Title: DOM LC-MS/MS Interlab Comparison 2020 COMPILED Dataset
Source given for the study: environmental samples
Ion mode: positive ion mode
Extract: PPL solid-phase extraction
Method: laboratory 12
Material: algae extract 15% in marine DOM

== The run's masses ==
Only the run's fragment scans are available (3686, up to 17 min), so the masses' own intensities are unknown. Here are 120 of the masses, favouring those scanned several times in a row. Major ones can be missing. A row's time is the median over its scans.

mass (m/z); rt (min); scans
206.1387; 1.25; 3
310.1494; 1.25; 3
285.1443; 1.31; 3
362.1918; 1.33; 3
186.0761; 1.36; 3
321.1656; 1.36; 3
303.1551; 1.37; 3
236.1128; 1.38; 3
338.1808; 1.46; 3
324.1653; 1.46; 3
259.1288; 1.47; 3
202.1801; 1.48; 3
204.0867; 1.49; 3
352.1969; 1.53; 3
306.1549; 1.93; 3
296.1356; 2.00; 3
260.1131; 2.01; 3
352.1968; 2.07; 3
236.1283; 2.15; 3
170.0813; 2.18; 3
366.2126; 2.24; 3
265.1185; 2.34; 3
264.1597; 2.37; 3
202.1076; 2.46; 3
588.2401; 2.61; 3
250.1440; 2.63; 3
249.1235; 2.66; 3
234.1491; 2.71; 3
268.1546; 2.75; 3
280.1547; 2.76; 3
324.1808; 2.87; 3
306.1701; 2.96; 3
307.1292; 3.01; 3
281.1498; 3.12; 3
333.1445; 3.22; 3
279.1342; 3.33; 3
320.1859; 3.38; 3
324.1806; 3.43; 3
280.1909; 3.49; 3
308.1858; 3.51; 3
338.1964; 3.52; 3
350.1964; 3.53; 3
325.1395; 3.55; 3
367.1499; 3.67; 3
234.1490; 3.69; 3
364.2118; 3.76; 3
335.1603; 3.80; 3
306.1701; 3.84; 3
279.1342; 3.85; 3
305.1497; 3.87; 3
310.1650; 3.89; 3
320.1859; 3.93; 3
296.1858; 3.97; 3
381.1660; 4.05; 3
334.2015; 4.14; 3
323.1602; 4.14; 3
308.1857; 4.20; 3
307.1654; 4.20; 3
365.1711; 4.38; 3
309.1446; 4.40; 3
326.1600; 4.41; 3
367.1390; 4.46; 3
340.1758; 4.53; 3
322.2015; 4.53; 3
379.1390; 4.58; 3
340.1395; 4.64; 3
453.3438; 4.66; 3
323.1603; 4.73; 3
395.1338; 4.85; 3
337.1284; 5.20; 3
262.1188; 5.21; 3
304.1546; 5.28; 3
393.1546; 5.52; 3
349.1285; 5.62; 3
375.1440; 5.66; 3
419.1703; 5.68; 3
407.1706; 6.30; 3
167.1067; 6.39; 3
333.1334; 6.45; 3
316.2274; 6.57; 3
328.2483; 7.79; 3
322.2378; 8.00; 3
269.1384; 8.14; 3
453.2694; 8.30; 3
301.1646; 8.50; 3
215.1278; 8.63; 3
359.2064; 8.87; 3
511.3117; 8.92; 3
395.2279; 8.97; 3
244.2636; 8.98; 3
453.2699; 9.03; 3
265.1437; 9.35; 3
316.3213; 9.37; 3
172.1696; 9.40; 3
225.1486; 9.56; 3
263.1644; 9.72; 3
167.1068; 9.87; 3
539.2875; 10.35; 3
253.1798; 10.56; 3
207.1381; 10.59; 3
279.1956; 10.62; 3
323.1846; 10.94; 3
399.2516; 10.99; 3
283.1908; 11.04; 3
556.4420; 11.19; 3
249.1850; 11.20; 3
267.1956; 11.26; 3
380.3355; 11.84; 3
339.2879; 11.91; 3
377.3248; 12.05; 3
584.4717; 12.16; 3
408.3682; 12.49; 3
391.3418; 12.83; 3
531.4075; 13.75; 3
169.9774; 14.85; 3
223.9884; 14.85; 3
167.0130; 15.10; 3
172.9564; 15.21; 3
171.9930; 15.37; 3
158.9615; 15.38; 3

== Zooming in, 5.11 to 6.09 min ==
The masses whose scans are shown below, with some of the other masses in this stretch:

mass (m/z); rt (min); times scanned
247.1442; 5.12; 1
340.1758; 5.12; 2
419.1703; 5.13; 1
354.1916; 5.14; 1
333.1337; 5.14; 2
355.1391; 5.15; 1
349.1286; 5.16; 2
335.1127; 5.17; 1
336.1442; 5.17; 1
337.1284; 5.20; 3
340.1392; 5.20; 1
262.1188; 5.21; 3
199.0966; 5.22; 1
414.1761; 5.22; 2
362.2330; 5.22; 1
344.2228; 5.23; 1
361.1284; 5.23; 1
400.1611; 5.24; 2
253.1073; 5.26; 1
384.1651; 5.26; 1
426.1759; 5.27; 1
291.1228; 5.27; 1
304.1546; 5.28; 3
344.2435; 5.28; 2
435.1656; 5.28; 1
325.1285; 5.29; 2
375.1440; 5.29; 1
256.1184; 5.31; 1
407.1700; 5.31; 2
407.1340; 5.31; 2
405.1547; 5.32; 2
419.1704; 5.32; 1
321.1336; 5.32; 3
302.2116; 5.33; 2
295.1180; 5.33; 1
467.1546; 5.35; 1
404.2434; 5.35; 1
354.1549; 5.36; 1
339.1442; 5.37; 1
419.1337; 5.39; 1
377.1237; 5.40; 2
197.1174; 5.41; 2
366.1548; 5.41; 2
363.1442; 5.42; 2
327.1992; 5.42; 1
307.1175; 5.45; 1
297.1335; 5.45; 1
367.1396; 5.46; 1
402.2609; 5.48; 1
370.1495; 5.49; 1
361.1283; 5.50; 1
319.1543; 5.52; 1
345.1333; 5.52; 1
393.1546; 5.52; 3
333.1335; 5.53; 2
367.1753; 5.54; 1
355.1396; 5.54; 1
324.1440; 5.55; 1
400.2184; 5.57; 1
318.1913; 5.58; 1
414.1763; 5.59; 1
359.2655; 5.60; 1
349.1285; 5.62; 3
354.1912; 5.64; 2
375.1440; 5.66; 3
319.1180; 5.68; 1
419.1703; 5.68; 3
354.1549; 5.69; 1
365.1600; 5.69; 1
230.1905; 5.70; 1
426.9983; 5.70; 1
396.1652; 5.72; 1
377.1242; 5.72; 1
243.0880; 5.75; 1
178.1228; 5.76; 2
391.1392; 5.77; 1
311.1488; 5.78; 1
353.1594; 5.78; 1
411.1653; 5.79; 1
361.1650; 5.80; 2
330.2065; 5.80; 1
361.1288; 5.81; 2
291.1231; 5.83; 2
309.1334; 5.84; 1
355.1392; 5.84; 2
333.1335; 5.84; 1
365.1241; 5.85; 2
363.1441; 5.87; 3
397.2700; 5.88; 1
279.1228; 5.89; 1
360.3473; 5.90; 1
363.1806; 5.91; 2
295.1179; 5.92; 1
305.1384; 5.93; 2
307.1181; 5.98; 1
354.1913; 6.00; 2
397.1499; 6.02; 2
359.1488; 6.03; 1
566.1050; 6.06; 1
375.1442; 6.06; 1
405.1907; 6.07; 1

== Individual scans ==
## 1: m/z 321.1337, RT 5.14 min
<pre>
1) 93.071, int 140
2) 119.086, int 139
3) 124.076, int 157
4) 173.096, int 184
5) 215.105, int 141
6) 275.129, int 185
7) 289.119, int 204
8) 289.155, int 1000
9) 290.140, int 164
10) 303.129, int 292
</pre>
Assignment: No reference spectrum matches. Formula: undetermined. Neutral losses: CH2O2 to 275.129. Fragments with one fitting formula: 124.076 C7H10NO+, 119.086 C9H11+, 93.071 C7H9+.

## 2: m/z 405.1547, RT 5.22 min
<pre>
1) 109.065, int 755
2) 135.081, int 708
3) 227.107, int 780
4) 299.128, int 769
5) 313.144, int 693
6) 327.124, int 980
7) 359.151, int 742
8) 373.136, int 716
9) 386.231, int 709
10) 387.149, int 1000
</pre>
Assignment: Ion formula probably C21H25O8+. (p = 0.81)

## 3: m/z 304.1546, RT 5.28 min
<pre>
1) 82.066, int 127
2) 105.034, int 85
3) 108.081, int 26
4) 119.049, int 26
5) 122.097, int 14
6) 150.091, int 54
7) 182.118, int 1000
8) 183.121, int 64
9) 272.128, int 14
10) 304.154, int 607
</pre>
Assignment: [M+H]+ of Cocaine (C17H21NO4); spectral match. COC(=O)C1C(OC(=O)c2ccccc2)CC2CCC1N2C

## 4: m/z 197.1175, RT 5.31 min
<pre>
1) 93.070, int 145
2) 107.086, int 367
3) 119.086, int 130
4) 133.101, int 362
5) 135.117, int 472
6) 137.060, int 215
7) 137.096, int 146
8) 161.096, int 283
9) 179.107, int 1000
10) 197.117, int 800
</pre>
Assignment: Neutral formula C11H16O3 ([M+H]+); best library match Loliolide, SMILES C1(O)CC(C)(C)C2=CC(=O)OC2(C)C1. No standard was run, so an isomer is possible.

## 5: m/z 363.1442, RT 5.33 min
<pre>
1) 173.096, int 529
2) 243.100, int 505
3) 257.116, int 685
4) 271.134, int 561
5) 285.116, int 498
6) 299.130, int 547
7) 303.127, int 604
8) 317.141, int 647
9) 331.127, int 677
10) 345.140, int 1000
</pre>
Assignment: Ion C19H23O7+, likely [M+H]+ of C19H22O7; structure open. (p = 0.89).
Candidates for C19H22O7 [M+H]+, with the chance of each:
Nagilactone C, CC(C)c1oc(=O)cc2c1C(O)C1OC(=O)C3(C)C(O)C4OC4C2(C)C13 0.12
something else 0.88

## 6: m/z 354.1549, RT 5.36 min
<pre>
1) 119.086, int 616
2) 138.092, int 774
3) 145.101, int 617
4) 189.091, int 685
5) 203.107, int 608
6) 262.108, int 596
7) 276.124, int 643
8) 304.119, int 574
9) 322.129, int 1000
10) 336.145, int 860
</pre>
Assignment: Ion formula C17H24NO7+; adduct and structure open. (p = 0.99)

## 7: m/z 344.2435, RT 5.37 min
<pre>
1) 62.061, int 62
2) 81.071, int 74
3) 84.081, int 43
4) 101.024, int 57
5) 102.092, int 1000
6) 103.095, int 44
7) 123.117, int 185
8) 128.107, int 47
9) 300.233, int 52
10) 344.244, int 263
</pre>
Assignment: Ion C18H34NO5+, likely [M+H]+ of C18H33NO5; structure open. (p = 0.82)

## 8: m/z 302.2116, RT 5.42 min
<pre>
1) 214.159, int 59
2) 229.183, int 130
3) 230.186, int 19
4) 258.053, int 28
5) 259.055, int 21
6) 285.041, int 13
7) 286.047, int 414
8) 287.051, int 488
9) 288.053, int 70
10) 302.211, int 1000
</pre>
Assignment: Ion formula C19H28NO2+; adduct and structure open. A better scan would help confirm this.

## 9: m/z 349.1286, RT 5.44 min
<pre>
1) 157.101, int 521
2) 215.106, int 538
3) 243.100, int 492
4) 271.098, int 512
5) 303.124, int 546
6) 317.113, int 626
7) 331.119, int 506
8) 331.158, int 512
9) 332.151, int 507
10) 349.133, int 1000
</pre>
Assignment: Ion C18H21O7+, likely [M+H]+ of C18H20O7; structure open. (p = 0.71)

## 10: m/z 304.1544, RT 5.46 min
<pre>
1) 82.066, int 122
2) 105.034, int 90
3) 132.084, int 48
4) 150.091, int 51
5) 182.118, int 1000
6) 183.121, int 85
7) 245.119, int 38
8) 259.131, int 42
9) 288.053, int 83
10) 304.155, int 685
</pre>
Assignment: Ion C17H22NO4+, likely [M+H]+ of C17H21NO4; structure open. (p = 0.99)

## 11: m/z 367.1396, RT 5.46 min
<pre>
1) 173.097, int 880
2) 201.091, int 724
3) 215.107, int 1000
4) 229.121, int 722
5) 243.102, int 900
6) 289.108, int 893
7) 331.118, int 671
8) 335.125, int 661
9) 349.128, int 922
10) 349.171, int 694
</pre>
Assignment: Ion C18H23O8+, likely [M+H]+ of C18H22O8; structure open. (p = 0.94)

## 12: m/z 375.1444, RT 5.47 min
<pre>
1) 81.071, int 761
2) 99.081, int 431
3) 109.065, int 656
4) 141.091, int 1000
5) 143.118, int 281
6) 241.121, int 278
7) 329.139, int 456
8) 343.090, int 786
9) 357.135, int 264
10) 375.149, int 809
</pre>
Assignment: Ion C20H23O7+, likely [M+H]+ of C20H22O7; structure open. (p = 0.88)

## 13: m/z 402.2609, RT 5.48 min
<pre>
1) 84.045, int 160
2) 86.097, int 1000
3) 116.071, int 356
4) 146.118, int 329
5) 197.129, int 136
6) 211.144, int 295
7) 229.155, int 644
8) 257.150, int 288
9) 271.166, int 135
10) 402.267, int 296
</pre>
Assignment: Ion C19H36N3O6+, likely [M+H]+ of C19H35N3O6; structure open. (p = 0.91)

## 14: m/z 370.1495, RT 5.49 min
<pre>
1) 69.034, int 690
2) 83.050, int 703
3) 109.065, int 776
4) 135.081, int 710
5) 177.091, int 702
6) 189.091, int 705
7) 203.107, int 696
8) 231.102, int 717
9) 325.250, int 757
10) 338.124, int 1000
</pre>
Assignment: Ion formula C17H24NO8+; adduct and structure open. (p = 1.00)

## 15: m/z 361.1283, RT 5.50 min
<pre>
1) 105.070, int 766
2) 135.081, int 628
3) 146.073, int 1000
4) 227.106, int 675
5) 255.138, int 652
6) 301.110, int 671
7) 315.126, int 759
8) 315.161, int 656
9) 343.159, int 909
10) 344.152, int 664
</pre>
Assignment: Ion formula C19H21O7+; adduct and structure open. (p = 0.98)

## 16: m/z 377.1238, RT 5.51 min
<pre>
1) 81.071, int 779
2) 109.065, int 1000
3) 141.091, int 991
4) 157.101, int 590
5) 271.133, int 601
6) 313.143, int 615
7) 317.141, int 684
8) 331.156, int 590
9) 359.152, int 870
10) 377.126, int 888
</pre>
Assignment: Ion formula probably C19H21O8+. (p = 0.53)

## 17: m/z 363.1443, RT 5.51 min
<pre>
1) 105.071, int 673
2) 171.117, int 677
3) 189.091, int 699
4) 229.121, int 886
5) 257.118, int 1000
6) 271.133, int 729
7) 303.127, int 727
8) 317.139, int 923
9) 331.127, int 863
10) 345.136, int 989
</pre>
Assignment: Ion formula C19H23O7+; adduct and structure open. (p = 0.99)

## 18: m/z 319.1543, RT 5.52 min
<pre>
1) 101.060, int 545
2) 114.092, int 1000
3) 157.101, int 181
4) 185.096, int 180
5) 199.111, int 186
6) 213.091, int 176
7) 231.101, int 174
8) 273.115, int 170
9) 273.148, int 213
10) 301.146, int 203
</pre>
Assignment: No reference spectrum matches. Formula: undetermined. Neutral losses: H2O to 301.146, CH2O2 to 273.148, C6H10O5 to 157.101. Fragments with one fitting formula: 157.101 C12H13+, 114.092 C6H12NO+, 101.060 C5H9O2+.

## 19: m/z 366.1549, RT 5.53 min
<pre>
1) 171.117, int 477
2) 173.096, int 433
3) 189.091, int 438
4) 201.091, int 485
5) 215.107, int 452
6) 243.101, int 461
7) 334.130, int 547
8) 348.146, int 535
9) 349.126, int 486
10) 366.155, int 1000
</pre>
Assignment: Ion formula C18H24NO7+; adduct and structure open. (p = 1.00)

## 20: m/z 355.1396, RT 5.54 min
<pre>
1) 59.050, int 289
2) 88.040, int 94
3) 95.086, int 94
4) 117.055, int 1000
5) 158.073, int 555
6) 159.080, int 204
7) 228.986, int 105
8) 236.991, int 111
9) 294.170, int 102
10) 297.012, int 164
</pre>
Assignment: Ion C17H23O8+, likely [M+H]+ of C17H22O8; structure open. A better scan would help confirm this. (p = 0.88)

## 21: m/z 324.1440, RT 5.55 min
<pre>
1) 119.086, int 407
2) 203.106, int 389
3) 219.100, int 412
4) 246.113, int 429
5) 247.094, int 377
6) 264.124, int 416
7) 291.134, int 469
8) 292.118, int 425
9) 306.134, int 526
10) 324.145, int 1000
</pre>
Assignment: Ion formula C16H22NO6+; adduct and structure open. (p = 0.99)

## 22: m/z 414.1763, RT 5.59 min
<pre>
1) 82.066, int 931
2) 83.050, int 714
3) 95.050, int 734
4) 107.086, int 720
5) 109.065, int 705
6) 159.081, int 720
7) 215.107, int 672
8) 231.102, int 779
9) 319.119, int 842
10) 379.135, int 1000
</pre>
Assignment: Ion formula C19H28NO9+; adduct and structure open. (p = 1.00)

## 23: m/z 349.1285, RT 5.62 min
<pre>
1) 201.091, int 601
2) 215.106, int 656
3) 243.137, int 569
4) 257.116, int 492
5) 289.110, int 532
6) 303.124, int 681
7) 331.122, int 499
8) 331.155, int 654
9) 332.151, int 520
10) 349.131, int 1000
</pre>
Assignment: Ion C18H21O7+, likely [M+H]+ of C18H20O7; structure open. (p = 0.86)

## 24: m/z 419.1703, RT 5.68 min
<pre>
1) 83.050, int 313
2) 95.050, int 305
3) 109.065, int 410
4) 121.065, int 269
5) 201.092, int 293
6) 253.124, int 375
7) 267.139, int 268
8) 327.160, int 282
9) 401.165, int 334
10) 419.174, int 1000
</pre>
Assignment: Ion C22H27O8+, likely [M+H]+ of C22H26O8; structure open. (p = 0.86)

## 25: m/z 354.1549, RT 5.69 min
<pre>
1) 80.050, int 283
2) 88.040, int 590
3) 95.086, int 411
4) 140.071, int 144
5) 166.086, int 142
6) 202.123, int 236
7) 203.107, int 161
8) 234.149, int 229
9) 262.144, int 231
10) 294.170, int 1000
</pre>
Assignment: Ion formula C17H24NO7+; adduct and structure open. (p = 0.97)

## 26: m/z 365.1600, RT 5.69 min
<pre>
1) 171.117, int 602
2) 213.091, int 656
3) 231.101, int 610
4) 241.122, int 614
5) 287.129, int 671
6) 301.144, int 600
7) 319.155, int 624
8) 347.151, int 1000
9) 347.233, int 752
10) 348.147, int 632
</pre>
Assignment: Ion C19H25O7+, likely [M+H]+ of C19H24O7; structure open. (p = 0.92)

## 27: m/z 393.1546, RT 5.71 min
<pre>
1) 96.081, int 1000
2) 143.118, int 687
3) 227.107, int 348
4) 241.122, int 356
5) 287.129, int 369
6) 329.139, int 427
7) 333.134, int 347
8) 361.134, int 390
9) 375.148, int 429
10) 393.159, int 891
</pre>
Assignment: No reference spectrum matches. Formula: undetermined. Neutral losses: C2H4O2 to 333.134, CH2O2 + H2O to 329.139. Fragments with one fitting formula: 96.081 C6H10N+.

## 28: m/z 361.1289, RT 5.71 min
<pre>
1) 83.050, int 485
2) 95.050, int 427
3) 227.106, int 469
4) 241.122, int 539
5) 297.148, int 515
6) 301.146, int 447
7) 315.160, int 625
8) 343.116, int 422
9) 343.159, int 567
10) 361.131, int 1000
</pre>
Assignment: Ion formula C19H21O7+; adduct and structure open. (p = 0.97)

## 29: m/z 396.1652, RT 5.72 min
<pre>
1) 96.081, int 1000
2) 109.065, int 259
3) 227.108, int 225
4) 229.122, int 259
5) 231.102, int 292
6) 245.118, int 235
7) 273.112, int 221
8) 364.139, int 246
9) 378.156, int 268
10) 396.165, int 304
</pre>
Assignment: Ion formula C19H26NO8+; adduct and structure open. (p = 1.00)

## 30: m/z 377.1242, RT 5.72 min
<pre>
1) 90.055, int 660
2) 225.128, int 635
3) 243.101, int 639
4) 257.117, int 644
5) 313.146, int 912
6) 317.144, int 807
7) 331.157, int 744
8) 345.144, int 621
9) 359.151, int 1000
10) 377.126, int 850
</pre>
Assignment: Ion formula probably C19H21O8+. May be an in-source fragment. (p = 0.89)

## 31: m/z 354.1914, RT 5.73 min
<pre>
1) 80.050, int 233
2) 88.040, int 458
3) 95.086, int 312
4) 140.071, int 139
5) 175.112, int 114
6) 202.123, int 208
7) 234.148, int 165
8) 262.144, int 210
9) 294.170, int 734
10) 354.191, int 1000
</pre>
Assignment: Ion C18H28NO6+, likely [M+H]+ of C18H27NO6; structure open. (p = 0.96).
Candidates for C18H27NO6 [M+H]+, with the chance of each:
COC(=O)CC1C(C(C)=CC=CC(C)C(=O)OC)CNC1C(=O)OC (in silico) 0.14
something else 0.86

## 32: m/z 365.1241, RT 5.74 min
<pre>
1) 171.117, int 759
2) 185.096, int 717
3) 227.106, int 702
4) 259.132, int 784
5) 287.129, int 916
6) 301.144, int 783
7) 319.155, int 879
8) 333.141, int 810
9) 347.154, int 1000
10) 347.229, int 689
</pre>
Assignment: Probably not a sample metabolite as such: calcium adduct ion, CaC13H24N3O5Na+. (p = 0.63)

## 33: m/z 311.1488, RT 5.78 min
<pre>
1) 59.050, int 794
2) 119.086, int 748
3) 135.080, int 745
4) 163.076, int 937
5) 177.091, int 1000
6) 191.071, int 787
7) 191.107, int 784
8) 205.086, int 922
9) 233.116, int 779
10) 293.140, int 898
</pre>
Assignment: Ion C16H23O6+, likely [M+H]+ of C16H22O6; structure open. (p = 0.98)

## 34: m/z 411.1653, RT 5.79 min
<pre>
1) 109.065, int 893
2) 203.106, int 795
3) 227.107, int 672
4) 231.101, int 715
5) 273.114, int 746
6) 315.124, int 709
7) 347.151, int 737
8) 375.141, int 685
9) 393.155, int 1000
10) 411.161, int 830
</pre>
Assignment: Ion C20H27O9+, likely [M+H]+ of C20H26O9; structure open. (p = 0.93)

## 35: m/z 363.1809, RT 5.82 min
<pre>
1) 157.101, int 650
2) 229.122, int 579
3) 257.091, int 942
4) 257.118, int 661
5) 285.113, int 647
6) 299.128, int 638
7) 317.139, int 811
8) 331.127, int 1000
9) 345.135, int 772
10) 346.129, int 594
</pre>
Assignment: Ion C20H27O6+, likely [M+H]+ of C20H26O6; structure open. (p = 0.95)

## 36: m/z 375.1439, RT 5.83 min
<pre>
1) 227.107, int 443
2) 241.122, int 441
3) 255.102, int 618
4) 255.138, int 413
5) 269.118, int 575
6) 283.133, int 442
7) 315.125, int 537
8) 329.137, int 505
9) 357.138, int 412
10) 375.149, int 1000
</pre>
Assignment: Ion formula C20H23O7+; adduct and structure open. (p = 1.00)

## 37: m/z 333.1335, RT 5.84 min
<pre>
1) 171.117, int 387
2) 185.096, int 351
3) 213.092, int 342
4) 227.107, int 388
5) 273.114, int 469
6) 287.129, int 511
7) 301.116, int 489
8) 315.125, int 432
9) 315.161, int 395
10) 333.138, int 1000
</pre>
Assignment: Ion formula C18H21O6+; adduct and structure open. (p = 0.96)

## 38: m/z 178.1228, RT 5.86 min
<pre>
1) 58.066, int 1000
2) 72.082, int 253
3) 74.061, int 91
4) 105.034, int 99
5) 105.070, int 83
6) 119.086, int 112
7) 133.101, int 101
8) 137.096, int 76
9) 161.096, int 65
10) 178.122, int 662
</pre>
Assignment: Ion C11H16NO+, likely [M+H]+ of C11H15NO; structure open. (p = 0.71)

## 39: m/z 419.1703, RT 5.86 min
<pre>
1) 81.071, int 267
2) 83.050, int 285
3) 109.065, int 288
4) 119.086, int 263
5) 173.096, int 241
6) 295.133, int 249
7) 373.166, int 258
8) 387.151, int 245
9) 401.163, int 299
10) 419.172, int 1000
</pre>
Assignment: Ion formula C22H27O8+; adduct and structure open. (p = 1.00)

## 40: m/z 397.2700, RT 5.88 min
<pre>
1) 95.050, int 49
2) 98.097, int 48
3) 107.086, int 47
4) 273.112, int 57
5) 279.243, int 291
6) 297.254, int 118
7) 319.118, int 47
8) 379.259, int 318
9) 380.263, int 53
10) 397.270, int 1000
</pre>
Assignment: Ion formula probably C21H37N2O5+. (p = 0.82)

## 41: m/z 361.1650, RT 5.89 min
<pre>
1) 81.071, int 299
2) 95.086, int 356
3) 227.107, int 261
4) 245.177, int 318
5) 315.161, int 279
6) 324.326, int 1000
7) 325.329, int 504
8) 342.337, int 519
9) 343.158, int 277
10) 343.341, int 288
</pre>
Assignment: Ion C20H25O6+, likely [M+H]+ of C20H24O6; structure open. (p = 0.82).
Candidates for C20H24O6 [M+H]+, with the chance of each:
Triptolide, CC(C)C12OC1C1OC13C1(C)CCC4=C(COC4=O)C1CC1OC13C2O 0.06
CC(C)C12OC1C13OC1CC1C4=C(CCC1(C)C31OC1C2O)C(=O)OC4 0.05
something else 0.89

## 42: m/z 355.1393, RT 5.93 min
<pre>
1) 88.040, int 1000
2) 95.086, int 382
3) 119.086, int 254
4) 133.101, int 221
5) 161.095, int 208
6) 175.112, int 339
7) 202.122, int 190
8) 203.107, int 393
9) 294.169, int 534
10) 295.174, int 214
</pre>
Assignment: Ion C17H23O8+, likely [M+H]+ of C17H22O8; structure open. (p = 0.97)

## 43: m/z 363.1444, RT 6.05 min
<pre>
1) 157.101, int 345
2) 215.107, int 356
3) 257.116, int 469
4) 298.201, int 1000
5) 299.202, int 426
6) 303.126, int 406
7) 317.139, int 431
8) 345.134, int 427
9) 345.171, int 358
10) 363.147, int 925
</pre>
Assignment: Ion C19H23O7+, likely [M+H]+ of C19H22O7; structure open. (p = 0.94).
Candidates for C19H22O7 [M+H]+, with the chance of each:
Nagilactone C, CC(C)c1oc(=O)cc2c1C(O)C1OC(=O)C3(C)C(O)C4OC4C2(C)C13 0.14
something else 0.86

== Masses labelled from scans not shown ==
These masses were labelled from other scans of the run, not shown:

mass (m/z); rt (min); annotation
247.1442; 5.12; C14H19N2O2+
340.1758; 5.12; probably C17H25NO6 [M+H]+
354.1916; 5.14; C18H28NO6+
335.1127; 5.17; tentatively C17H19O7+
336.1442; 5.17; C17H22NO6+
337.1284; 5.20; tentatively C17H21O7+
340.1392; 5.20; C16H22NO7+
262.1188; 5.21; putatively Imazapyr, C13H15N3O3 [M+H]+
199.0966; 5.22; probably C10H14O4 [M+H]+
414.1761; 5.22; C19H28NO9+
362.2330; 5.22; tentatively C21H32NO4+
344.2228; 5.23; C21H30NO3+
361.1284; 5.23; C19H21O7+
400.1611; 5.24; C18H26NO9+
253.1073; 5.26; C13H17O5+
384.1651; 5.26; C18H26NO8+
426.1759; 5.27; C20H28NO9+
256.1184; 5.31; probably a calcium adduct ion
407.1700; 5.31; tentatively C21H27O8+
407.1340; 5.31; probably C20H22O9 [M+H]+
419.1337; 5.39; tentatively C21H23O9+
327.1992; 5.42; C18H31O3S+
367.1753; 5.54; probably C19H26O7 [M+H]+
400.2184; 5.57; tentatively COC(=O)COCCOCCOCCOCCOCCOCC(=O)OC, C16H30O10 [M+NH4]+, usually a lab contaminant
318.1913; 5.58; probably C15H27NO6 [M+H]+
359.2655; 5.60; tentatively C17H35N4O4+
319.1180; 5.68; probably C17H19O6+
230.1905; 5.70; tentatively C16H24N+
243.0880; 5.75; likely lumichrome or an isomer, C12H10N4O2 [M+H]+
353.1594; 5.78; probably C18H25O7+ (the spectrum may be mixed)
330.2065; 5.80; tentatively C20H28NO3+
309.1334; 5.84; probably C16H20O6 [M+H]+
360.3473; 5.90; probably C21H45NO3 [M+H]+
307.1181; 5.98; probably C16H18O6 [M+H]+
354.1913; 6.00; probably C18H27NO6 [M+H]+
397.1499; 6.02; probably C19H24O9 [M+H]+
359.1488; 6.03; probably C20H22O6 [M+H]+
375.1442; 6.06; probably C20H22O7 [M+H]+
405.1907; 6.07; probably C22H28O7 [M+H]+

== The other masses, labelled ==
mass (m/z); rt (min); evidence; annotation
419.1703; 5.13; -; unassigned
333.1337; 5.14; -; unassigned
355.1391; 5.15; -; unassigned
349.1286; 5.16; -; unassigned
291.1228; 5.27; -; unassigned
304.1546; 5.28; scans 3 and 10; putatively Cocaine, C17H21NO4 [M+H]+
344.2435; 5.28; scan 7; probably C18H33NO5 [M+H]+
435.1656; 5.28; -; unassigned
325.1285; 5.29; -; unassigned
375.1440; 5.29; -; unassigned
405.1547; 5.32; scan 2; tentatively C21H25O8+
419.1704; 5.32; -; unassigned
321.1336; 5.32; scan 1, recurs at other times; unassigned (perhaps background, or a peak's tail)
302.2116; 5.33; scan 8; probably C19H28NO2+
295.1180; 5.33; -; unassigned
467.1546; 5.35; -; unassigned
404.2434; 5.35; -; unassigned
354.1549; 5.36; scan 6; C17H24NO7+
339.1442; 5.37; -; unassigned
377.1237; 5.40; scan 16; tentatively C19H21O8+
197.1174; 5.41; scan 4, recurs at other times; putatively Loliolide, C11H16O3 [M+H]+ (perhaps background, or a peak's tail)
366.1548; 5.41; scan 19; C18H24NO7+
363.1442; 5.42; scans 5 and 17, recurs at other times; probably C19H22O7 [M+H]+ (perhaps background, or a peak's tail)
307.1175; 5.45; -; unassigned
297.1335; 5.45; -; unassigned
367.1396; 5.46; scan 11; probably C18H22O8 [M+H]+
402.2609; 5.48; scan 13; probably C19H35N3O6 [M+H]+
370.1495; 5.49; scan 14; C17H24NO8+
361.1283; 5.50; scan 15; C19H21O7+
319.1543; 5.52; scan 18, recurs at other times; unassigned (perhaps background, or a peak's tail)
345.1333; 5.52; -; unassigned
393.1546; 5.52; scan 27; unassigned
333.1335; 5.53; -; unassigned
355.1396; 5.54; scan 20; probably C17H22O8 [M+H]+
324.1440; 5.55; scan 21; C16H22NO6+
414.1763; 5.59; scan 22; C19H28NO9+
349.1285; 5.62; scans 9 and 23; probably C18H20O7 [M+H]+
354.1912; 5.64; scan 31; probably C18H27NO6 [M+H]+
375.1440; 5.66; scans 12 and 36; probably C20H22O7 [M+H]+
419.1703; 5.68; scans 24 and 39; probably C22H26O8 [M+H]+
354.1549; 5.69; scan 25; C17H24NO7+
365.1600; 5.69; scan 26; probably C19H24O7 [M+H]+
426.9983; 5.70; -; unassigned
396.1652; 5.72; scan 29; C19H26NO8+
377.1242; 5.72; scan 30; tentatively C19H21O8+
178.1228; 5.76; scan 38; probably C11H15NO [M+H]+
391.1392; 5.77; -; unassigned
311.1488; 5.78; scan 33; probably C16H22O6 [M+H]+
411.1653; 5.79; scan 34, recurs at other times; probably C20H26O9 [M+H]+ (perhaps background, or a peak's tail)
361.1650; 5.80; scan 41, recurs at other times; probably C20H24O6 [M+H]+ (perhaps background, or a peak's tail)
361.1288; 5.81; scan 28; C19H21O7+
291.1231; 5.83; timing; probably [M+H-H2O]+ of the molecule that gives 309.1334 (C16H20O6)
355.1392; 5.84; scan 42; probably C17H22O8 [M+H]+
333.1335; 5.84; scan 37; C18H21O6+
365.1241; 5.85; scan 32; probably a calcium adduct ion
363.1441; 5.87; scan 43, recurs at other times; probably C19H22O7 [M+H]+ (perhaps background, or a peak's tail)
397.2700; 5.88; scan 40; tentatively C21H37N2O5+
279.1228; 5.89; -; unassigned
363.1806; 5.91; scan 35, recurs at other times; probably C20H26O6 [M+H]+ (perhaps background, or a peak's tail)
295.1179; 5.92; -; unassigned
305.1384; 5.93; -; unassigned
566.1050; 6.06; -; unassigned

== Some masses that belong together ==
- At 5.84 min, 2 masses probably come from one molecule, C16H20O6: 309.1334 [M+H]+ and 291.1231 [M+H-H2O]+.